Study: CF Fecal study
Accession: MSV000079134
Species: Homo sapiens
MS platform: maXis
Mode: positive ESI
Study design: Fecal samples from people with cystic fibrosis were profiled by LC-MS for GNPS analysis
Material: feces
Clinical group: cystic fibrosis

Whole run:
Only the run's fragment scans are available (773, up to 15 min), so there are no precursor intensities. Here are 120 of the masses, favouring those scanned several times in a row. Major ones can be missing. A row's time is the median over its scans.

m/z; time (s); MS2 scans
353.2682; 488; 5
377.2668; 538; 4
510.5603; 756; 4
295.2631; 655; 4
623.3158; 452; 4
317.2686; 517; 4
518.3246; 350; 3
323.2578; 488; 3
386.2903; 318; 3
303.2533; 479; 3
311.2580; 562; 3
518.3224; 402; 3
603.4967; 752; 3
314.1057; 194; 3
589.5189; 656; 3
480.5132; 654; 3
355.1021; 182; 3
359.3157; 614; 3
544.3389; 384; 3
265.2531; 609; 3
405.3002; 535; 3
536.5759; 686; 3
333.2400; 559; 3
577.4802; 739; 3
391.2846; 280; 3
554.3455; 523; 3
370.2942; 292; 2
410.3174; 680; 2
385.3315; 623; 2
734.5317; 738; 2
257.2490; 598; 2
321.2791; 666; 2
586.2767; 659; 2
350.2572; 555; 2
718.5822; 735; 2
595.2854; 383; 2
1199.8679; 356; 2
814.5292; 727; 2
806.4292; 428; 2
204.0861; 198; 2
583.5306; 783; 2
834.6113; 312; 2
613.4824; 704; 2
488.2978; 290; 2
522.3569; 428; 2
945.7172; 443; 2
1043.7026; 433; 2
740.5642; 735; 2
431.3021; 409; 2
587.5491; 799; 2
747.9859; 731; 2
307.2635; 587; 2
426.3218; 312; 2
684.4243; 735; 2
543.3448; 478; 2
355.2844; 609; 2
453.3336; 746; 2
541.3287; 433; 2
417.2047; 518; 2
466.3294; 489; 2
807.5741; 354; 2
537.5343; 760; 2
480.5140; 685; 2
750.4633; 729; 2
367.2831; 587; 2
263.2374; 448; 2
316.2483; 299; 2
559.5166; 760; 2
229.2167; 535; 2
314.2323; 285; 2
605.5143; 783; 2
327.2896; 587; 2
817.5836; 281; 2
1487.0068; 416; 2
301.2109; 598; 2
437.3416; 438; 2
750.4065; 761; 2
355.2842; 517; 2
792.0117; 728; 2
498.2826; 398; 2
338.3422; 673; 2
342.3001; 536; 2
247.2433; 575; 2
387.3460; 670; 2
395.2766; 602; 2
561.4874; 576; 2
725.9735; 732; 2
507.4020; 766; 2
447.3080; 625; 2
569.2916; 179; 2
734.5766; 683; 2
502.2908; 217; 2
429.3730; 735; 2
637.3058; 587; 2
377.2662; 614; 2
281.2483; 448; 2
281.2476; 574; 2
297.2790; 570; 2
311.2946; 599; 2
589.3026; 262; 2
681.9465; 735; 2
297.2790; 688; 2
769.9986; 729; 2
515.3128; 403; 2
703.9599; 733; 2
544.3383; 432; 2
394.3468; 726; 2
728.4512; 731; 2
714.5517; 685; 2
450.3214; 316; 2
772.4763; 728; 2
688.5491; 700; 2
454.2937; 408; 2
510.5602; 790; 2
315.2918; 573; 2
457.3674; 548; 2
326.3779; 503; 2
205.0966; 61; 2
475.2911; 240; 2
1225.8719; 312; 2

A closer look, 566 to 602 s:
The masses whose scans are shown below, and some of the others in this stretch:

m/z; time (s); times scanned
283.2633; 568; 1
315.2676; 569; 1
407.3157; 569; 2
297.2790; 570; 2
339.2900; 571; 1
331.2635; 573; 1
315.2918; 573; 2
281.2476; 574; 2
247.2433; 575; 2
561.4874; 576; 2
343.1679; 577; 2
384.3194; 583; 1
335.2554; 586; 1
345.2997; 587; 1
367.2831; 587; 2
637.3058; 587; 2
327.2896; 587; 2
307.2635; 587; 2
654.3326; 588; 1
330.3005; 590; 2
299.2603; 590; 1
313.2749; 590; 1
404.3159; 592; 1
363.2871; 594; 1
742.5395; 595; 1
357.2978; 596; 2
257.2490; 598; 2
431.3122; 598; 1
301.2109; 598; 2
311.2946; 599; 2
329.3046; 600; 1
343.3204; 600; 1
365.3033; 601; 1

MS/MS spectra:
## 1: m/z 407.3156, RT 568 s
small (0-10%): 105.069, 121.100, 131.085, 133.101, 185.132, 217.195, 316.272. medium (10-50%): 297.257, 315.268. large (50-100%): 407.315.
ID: Likely formula C25H42O4 ([M+H]+, ion C25H43O4+). Confidence 0.97.
Annotated peaks: 105.069 = C8H9+; 121.100 = C9H13+; 131.085 = C10H11+; 133.101 = C10H13+; 185.132 = C14H17+; 217.195 = C16H25+; 297.257 = C22H33+; 315.268 = C22H35O+; 407.315 = C25H43O4+ precursor

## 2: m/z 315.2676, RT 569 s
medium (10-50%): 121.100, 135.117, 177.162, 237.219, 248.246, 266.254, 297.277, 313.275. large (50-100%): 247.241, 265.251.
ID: Neutral losses: C6H6 to 237.219. By mass alone: 135.117 C10H15+, 121.100 C9H13+. No confident formula. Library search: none.

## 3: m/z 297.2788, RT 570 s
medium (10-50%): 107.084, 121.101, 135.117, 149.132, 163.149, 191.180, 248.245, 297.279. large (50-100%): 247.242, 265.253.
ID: Likely formula C19H36O2 ([M+H]+, ion C19H37O2+). Confidence 0.96.
Annotated peaks: 121.101 = C9H13+; 135.117 = C10H15+; 149.132 = C11H17+; 247.242 = C18H31+; 265.253 = C18H33O+; 297.279 = C19H37O2+ precursor

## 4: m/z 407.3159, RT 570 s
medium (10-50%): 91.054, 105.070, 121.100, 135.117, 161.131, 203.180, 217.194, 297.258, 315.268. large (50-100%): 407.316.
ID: Composition C25H43O4+; not identified further. Confidence 1.00.
Annotated peaks: 91.054 = C7H7+; 105.070 = C8H9+; 135.117 = C10H15+; 203.180 = C15H23+; 217.194 = C16H25+; 297.258 = C22H33+; 315.268 = C22H35O+; 407.316 = C25H43O4+ precursor

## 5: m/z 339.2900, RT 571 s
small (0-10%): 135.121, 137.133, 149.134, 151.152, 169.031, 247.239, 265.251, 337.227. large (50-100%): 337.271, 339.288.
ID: Composition C21H39O3+; not identified further. This scan alone may not settle the call.

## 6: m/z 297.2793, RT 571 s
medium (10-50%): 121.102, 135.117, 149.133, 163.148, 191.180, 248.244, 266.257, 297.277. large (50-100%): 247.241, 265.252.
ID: Likely formula C19H36O2 ([M+H]+, ion C19H37O2+). Confidence 0.96.
Annotated peaks: 135.117 = C10H15+; 149.133 = C11H17+; 163.148 = C12H19+; 247.241 = C18H31+; 265.252 = C18H33O+; 297.277 = C19H37O2+ precursor

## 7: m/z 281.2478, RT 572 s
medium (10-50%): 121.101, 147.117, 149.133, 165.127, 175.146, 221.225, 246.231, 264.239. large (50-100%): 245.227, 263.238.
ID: Composition C18H33O2+; not identified further. Confidence 1.00.
Annotated peaks: 121.101 = C9H13+; 147.117 = C11H15+; 149.133 = C11H17+; 165.127 = C11H17O+; 221.225 = C16H29+; 245.227 = C18H29+; 263.238 = C18H31O+

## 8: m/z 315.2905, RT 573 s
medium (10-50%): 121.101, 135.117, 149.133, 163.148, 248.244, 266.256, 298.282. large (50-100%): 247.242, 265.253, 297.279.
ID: Likely formula C19H38O3 ([M+H]+, ion C19H39O3+). Confidence 0.99.
Chance of each structure for C19H38O3 [M+H]+: methyl 10-hydroxyoctadecanoate, CCCCCCCCC(O)CCCCCCCCC(=O)OC 0.15; methyl 11-hydroxyoctadecanoate, CCCCCCCC(O)CCCCCCCCCC(=O)OC 0.11; Methyl 12-hydroxyoctadecanoate, CCCCCCC(O)CCCCCCCCCCC(=O)OC 0.09; methyl 13-hydroxyoctadecanoate, CCCCCC(O)CCCCCCCCCCCC(=O)OC 0.09; methyl (9R)-9-hydroxyoctadecanoate, CCCCCCCCCC(O)CCCCCCCC(=O)OC 0.09; not listed 0.47
Annotated peaks: 121.101 = C9H13+; 135.117 = C10H15+; 149.133 = C11H17+; 163.148 = C12H19+; 247.242 = C18H31+; 265.253 = C18H33O+; 297.279 = C19H37O2+

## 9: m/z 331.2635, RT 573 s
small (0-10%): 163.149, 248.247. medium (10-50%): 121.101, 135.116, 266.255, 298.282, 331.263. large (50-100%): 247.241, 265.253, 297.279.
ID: Composition C22H35O2+; not identified further. This scan alone may not settle the call. Confidence 0.97.
Annotated peaks: 121.101 = C9H13+; 135.116 = C10H15+; 163.149 = C12H19+; 247.241 = C18H31+; 265.253 = C18H33O+; 331.263 = C22H35O2+ precursor

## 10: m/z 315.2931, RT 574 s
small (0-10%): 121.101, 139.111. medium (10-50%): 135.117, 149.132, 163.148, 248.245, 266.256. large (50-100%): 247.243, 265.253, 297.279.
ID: No confident formula. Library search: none.

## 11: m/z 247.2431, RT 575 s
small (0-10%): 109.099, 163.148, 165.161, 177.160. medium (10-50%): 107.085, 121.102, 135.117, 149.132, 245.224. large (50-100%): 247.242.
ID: Composition C18H31+; not identified further. Confidence 1.00.
Annotated peaks: 107.085 = C8H11+; 121.102 = C9H13+; 135.117 = C10H15+; 149.132 = C11H17+; 163.148 = C12H19+; 247.242 = C18H31+ precursor

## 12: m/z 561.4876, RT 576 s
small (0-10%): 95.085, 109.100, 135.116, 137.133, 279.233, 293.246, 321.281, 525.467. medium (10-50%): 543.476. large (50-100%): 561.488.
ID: Composition C36H65O4+; not identified further. Confidence 0.95.
Annotated peaks: 95.085 = C7H11+; 109.100 = C8H13+; 135.116 = C10H15+; 279.233 = C18H31O2+; 293.246 = C19H33O2+; 525.467 = C36H61O2+; 543.476 = C36H63O3+; 561.488 = C36H65O4+ precursor

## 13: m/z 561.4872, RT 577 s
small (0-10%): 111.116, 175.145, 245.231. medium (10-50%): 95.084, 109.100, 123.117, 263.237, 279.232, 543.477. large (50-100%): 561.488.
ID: Composition C36H65O4+; not identified further. This scan alone may not settle the call.

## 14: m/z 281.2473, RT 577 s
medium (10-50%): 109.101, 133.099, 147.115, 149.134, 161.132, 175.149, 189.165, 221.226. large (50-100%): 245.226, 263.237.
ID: Likely formula C18H32O2 ([M+H]+, ion C18H33O2+). Confidence 0.78.
Annotated peaks: 109.101 = C8H13+; 221.226 = C16H29+; 245.226 = C18H29+; 263.237 = C18H31O+

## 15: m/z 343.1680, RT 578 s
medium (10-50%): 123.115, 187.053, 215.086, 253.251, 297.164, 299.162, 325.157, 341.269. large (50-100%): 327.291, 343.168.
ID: Neutral losses: H2O to 325.157. No confident formula. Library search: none.

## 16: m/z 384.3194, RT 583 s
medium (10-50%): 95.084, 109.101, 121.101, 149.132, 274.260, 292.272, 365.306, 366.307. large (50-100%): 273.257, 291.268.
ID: By mass alone: 149.132 C11H17+, 121.101 C9H13+, 109.101 C8H13+. No confident formula. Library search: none.

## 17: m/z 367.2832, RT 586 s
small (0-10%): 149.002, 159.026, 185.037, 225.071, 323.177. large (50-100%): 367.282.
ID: Composition C20H40NaO4+; not identified further. Another ion of the same compound would help confirm this.

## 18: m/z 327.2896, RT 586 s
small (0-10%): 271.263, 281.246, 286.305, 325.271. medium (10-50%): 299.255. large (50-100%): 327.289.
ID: Tentative composition C20H39O3+.

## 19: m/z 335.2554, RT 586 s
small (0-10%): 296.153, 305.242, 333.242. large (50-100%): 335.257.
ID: Composition C19H36NaO3+; not identified further. Another ion of the same compound would help confirm this.

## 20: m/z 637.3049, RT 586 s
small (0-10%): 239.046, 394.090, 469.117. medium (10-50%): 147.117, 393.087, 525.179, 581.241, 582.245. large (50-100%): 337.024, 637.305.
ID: Tentative composition C33H51O8P2+. Confidence 0.58.
Annotated peaks: 147.117 = C11H15+; 239.046 = C11H12O4P+; 393.087 = C15H23O8P2+; 469.117 = C21H27O8P2+; 525.179 = C25H35O8P2+; 581.241 = C29H43O8P2+; 637.305 = C33H51O8P2+ precursor

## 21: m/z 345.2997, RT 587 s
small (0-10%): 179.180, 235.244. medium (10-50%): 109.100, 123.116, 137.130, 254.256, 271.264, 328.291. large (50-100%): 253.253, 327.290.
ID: Probably MG 17:0, C20H40O4, as [M+H]+. Confidence 0.73.
Annotated peaks: 109.100 = C8H13+; 123.116 = C9H15+; 179.180 = C13H23+; 253.253 = C17H33O+; 271.264 = C17H35O2+; 327.290 = C20H39O3+

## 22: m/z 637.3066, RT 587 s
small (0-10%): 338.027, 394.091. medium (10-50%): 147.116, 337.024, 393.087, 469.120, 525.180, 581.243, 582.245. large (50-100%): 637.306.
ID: Tentative composition C33H51O8P2+. Confidence 0.58.
Chance of each structure for C33H50O8P2 [M+H]+: CC(C)(C)c1ccc(OP2(=O)OCC3(CO2)COP(=O)(Oc2ccc(C(C)(C)C)cc2C(C)(C)C)OC3)c(C(C)(C)C)c1 0.47; not listed 0.53
Annotated peaks: 147.116 = C11H15+; 393.087 = C15H23O8P2+; 525.180 = C25H35O8P2+; 581.243 = C29H43O8P2+; 637.306 = C33H51O8P2+ precursor

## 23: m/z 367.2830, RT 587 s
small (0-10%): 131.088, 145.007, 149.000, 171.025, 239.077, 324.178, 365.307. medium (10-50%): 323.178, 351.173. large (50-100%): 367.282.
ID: Elutes with scan 21, and the two masses fit one molecule, C20H40O4, as [M+H]+ there and [M+Na]+ here. That would make the ion C20H40NaO4+.

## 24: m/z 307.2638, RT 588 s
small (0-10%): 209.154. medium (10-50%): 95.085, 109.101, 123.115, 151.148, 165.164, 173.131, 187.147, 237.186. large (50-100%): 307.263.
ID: Likely formula C20H34O2 ([M+H]+, ion C20H35O2+). Confidence 0.77.
Annotated peaks: 95.085 = C7H11+; 109.101 = C8H13+; 151.148 = C11H19+; 165.164 = C12H21+; 209.154 = C13H21O2+; 237.186 = C15H25O2+; 307.263 = C20H35O2+ precursor

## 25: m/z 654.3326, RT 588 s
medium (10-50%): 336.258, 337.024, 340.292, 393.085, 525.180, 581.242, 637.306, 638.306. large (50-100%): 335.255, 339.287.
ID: Tentative composition C33H54NO8P2+. The call may need more than this one scan. Confidence 0.69.
Chance of each structure for C33H50O8P2 [M+NH4]+: CC(C)(C)c1ccc(OP2(=O)OCC3(CO2)COP(=O)(Oc2ccc(C(C)(C)C)cc2C(C)(C)C)OC3)c(C(C)(C)C)c1 0.34; not listed 0.66
Annotated peaks: 339.287 = C21H39O3+; 393.085 = C15H23O8P2+; 525.180 = C25H35O8P2+; 581.242 = C29H43O8P2+; 637.306 = C33H51O8P2+

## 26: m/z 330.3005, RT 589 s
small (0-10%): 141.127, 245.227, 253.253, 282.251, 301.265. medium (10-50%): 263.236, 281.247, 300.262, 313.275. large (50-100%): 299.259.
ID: Likely formula C19H36O3 ([M+NH4]+, ion C19H40NO3+). Confidence 0.97.
Chance of each structure for C19H36O3 [M+NH4]+: Methyl 10-oxooctadecanoate, CCCCCCCCC(=O)CCCCCCCCC(=O)OC 0.26; Methyl 12-oxooctadecanoate, CCCCCCC(=O)CCCCCCCCCCC(=O)OC 0.05; Methyl 9-oxooctadecanoate, CCCCCCCCCC(=O)CCCCCCCC(=O)OC 0.03; not listed 0.66
Annotated peaks: 141.127 = C9H17O+; 245.227 = C18H29+; 253.253 = C17H33O+; 263.236 = C18H31O+; 281.247 = C18H33O2+; 299.259 = C18H35O3+; 313.275 = C19H37O3+

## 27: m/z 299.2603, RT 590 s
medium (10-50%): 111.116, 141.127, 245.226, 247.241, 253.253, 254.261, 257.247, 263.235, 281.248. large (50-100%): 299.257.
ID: Composition C18H35O3+; not identified further. May be an in-source fragment.

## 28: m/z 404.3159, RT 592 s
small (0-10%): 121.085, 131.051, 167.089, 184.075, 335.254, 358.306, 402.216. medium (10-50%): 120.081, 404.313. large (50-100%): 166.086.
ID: Likely Phe-C16:0, CCCCCCCCCCCCCCCC(=O)NC(Cc1ccccc1)C(=O)O or a close isomer (C25H41NO3, [M+H]+). Confidence 0.88. Class: Carboxylic acids and derivatives.
Annotated peaks: 120.081 = C8H10N+; 166.086 = C9H12NO2+; 404.313 = C25H42NO3+ precursor

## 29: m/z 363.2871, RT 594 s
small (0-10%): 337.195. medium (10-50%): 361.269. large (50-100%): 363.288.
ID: Composition C21H40NaO3+; not identified further. Another ion of the same compound would help confirm this.

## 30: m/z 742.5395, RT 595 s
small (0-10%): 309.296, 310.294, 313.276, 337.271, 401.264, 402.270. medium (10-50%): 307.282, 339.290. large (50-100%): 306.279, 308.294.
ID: Tentative composition C41H77NO8P+. Confidence 0.68. Class: Glycerophospholipids.
Annotated peaks: 306.279 = C20H36NO+; 308.294 = C20H38NO+; 339.290 = C21H39O3+; 401.264 = C18H42O7P+

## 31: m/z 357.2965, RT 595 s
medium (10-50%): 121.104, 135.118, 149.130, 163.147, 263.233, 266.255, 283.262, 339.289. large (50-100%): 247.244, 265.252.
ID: By mass alone: 135.118 C10H15+. No confident formula. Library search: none.

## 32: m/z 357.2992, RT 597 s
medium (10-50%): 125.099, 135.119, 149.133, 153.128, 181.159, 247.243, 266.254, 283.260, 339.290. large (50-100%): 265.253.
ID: Tentatively the lipid MG 18:1 (C21H40O4, [M+H]+). Confidence 0.59.
Annotated peaks: 149.133 = C11H17+; 181.159 = C12H21O+; 247.243 = C18H31+; 265.253 = C18H33O+; 339.290 = C21H39O3+

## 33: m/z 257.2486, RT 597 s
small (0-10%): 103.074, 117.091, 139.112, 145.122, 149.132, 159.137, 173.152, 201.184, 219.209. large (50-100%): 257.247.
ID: Tentative composition C16H33O2+. Confidence 0.84. Class: Fatty Acyls.
Chance of each structure for C16H32O2 [M+H]+: Methyl pentadecanoate, CCCCCCCCCCCCCCC(=O)OC 0.47; not listed 0.53
Annotated peaks: 103.074 = C5H11O2+; 117.091 = C6H13O2+; 139.112 = C9H15O+; 145.122 = C8H17O2+; 159.137 = C9H19O2+; 201.184 = C12H25O2+; 257.247 = C16H33O2+ precursor

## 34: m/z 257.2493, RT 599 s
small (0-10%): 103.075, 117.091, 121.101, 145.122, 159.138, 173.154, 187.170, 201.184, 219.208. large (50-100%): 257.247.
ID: Tentative composition C16H33O2+. Confidence 0.80.
Chance of each structure for C16H32O2 [M+H]+: Methyl pentadecanoate, CCCCCCCCCCCCCCC(=O)OC 0.18; not listed 0.82
Annotated peaks: 103.075 = C5H11O2+; 117.091 = C6H13O2+; 121.101 = C9H13+; 145.122 = C8H17O2+; 159.138 = C9H19O2+; 173.154 = C10H21O2+; 187.170 = C11H23O2+; 201.184 = C12H25O2+; 257.247 = C16H33O2+ precursor

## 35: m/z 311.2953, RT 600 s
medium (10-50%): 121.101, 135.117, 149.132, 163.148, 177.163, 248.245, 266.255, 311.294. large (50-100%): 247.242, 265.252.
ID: Likely formula C20H38O2 ([M+H]+, ion C20H39O2+). Confidence 0.96.
Annotated peaks: 121.101 = C9H13+; 135.117 = C10H15+; 149.132 = C11H17+; 163.148 = C12H19+; 247.242 = C18H31+; 265.252 = C18H33O+; 311.294 = C20H39O2+ precursor

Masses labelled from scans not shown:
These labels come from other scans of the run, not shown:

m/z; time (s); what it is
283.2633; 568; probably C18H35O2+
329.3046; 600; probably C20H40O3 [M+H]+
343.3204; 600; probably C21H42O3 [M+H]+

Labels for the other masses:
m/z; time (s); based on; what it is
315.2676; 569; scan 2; unlabelled
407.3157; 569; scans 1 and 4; probably C25H42O4 [M+H]+
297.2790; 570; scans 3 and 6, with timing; probably [M+H-H2O]+ of the molecule that gives 315.2918 (C19H38O3)
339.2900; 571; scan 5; probably C21H39O3+
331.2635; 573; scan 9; probably C22H35O2+
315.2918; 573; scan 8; probably C19H38O3 [M+H]+
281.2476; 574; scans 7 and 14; probably C18H32O2 [M+H]+
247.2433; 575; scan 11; C18H31+
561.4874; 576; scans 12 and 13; C36H65O4+
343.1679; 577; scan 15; unlabelled
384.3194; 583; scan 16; unlabelled
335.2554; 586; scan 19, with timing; probably [M+Na]+ of the molecule that gives 330.3005 (C19H36O3)
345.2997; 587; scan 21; likely MG 17:0, C20H40O4 [M+H]+
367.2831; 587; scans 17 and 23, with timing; probably [M+Na]+ of the molecule that gives 345.2997 (likely MG 17:0)
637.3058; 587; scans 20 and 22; tentatively C33H51O8P2+
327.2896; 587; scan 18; tentatively C20H39O3+
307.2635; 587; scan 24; probably C20H34O2 [M+H]+
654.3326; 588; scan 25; tentatively C33H54NO8P2+
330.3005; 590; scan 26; probably C19H36O3 [M+NH4]+
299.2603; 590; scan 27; probably C18H35O3+
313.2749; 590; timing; probably [M+H]+ of the molecule that gives 330.3005 (C19H36O3)
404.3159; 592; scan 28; likely Phe-C16:0 or an isomer, C25H41NO3 [M+H]+
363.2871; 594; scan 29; probably C21H40NaO3+
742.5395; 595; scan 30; tentatively C41H77NO8P+
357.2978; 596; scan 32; tentatively MG 18:1, C21H40O4 [M+H]+
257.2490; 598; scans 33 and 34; tentatively C16H33O2+
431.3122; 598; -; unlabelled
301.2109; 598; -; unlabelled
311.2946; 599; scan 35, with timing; probably [M+H-H2O]+ of the molecule that gives 329.3046 (C20H40O3)
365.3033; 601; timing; probably [M+Na]+ of the molecule that gives 343.3204 (C21H42O3)

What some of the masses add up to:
- At 573 s, 2 masses probably come from one molecule, C19H38O3: 315.2918 [M+H]+ and 297.2790 [M+H-H2O]+.
- At 587 s, 2 masses probably come from one molecule, likely MG 17:0 (C20H40O4): 345.2997 [M+H]+ and 367.2831 [M+Na]+.
- At 590 s, 3 masses probably come from one molecule, C19H36O3: 330.3005 [M+NH4]+, 313.2749 [M+H]+ and 335.2554 [M+Na]+.
- At 600 s, 2 masses probably come from one molecule, C20H40O3: 329.3046 [M+H]+ and 311.2946 [M+H-H2O]+.
- At 600 s, 2 masses probably come from one molecule, C21H42O3: 343.3204 [M+H]+ and 365.3033 [M+Na]+.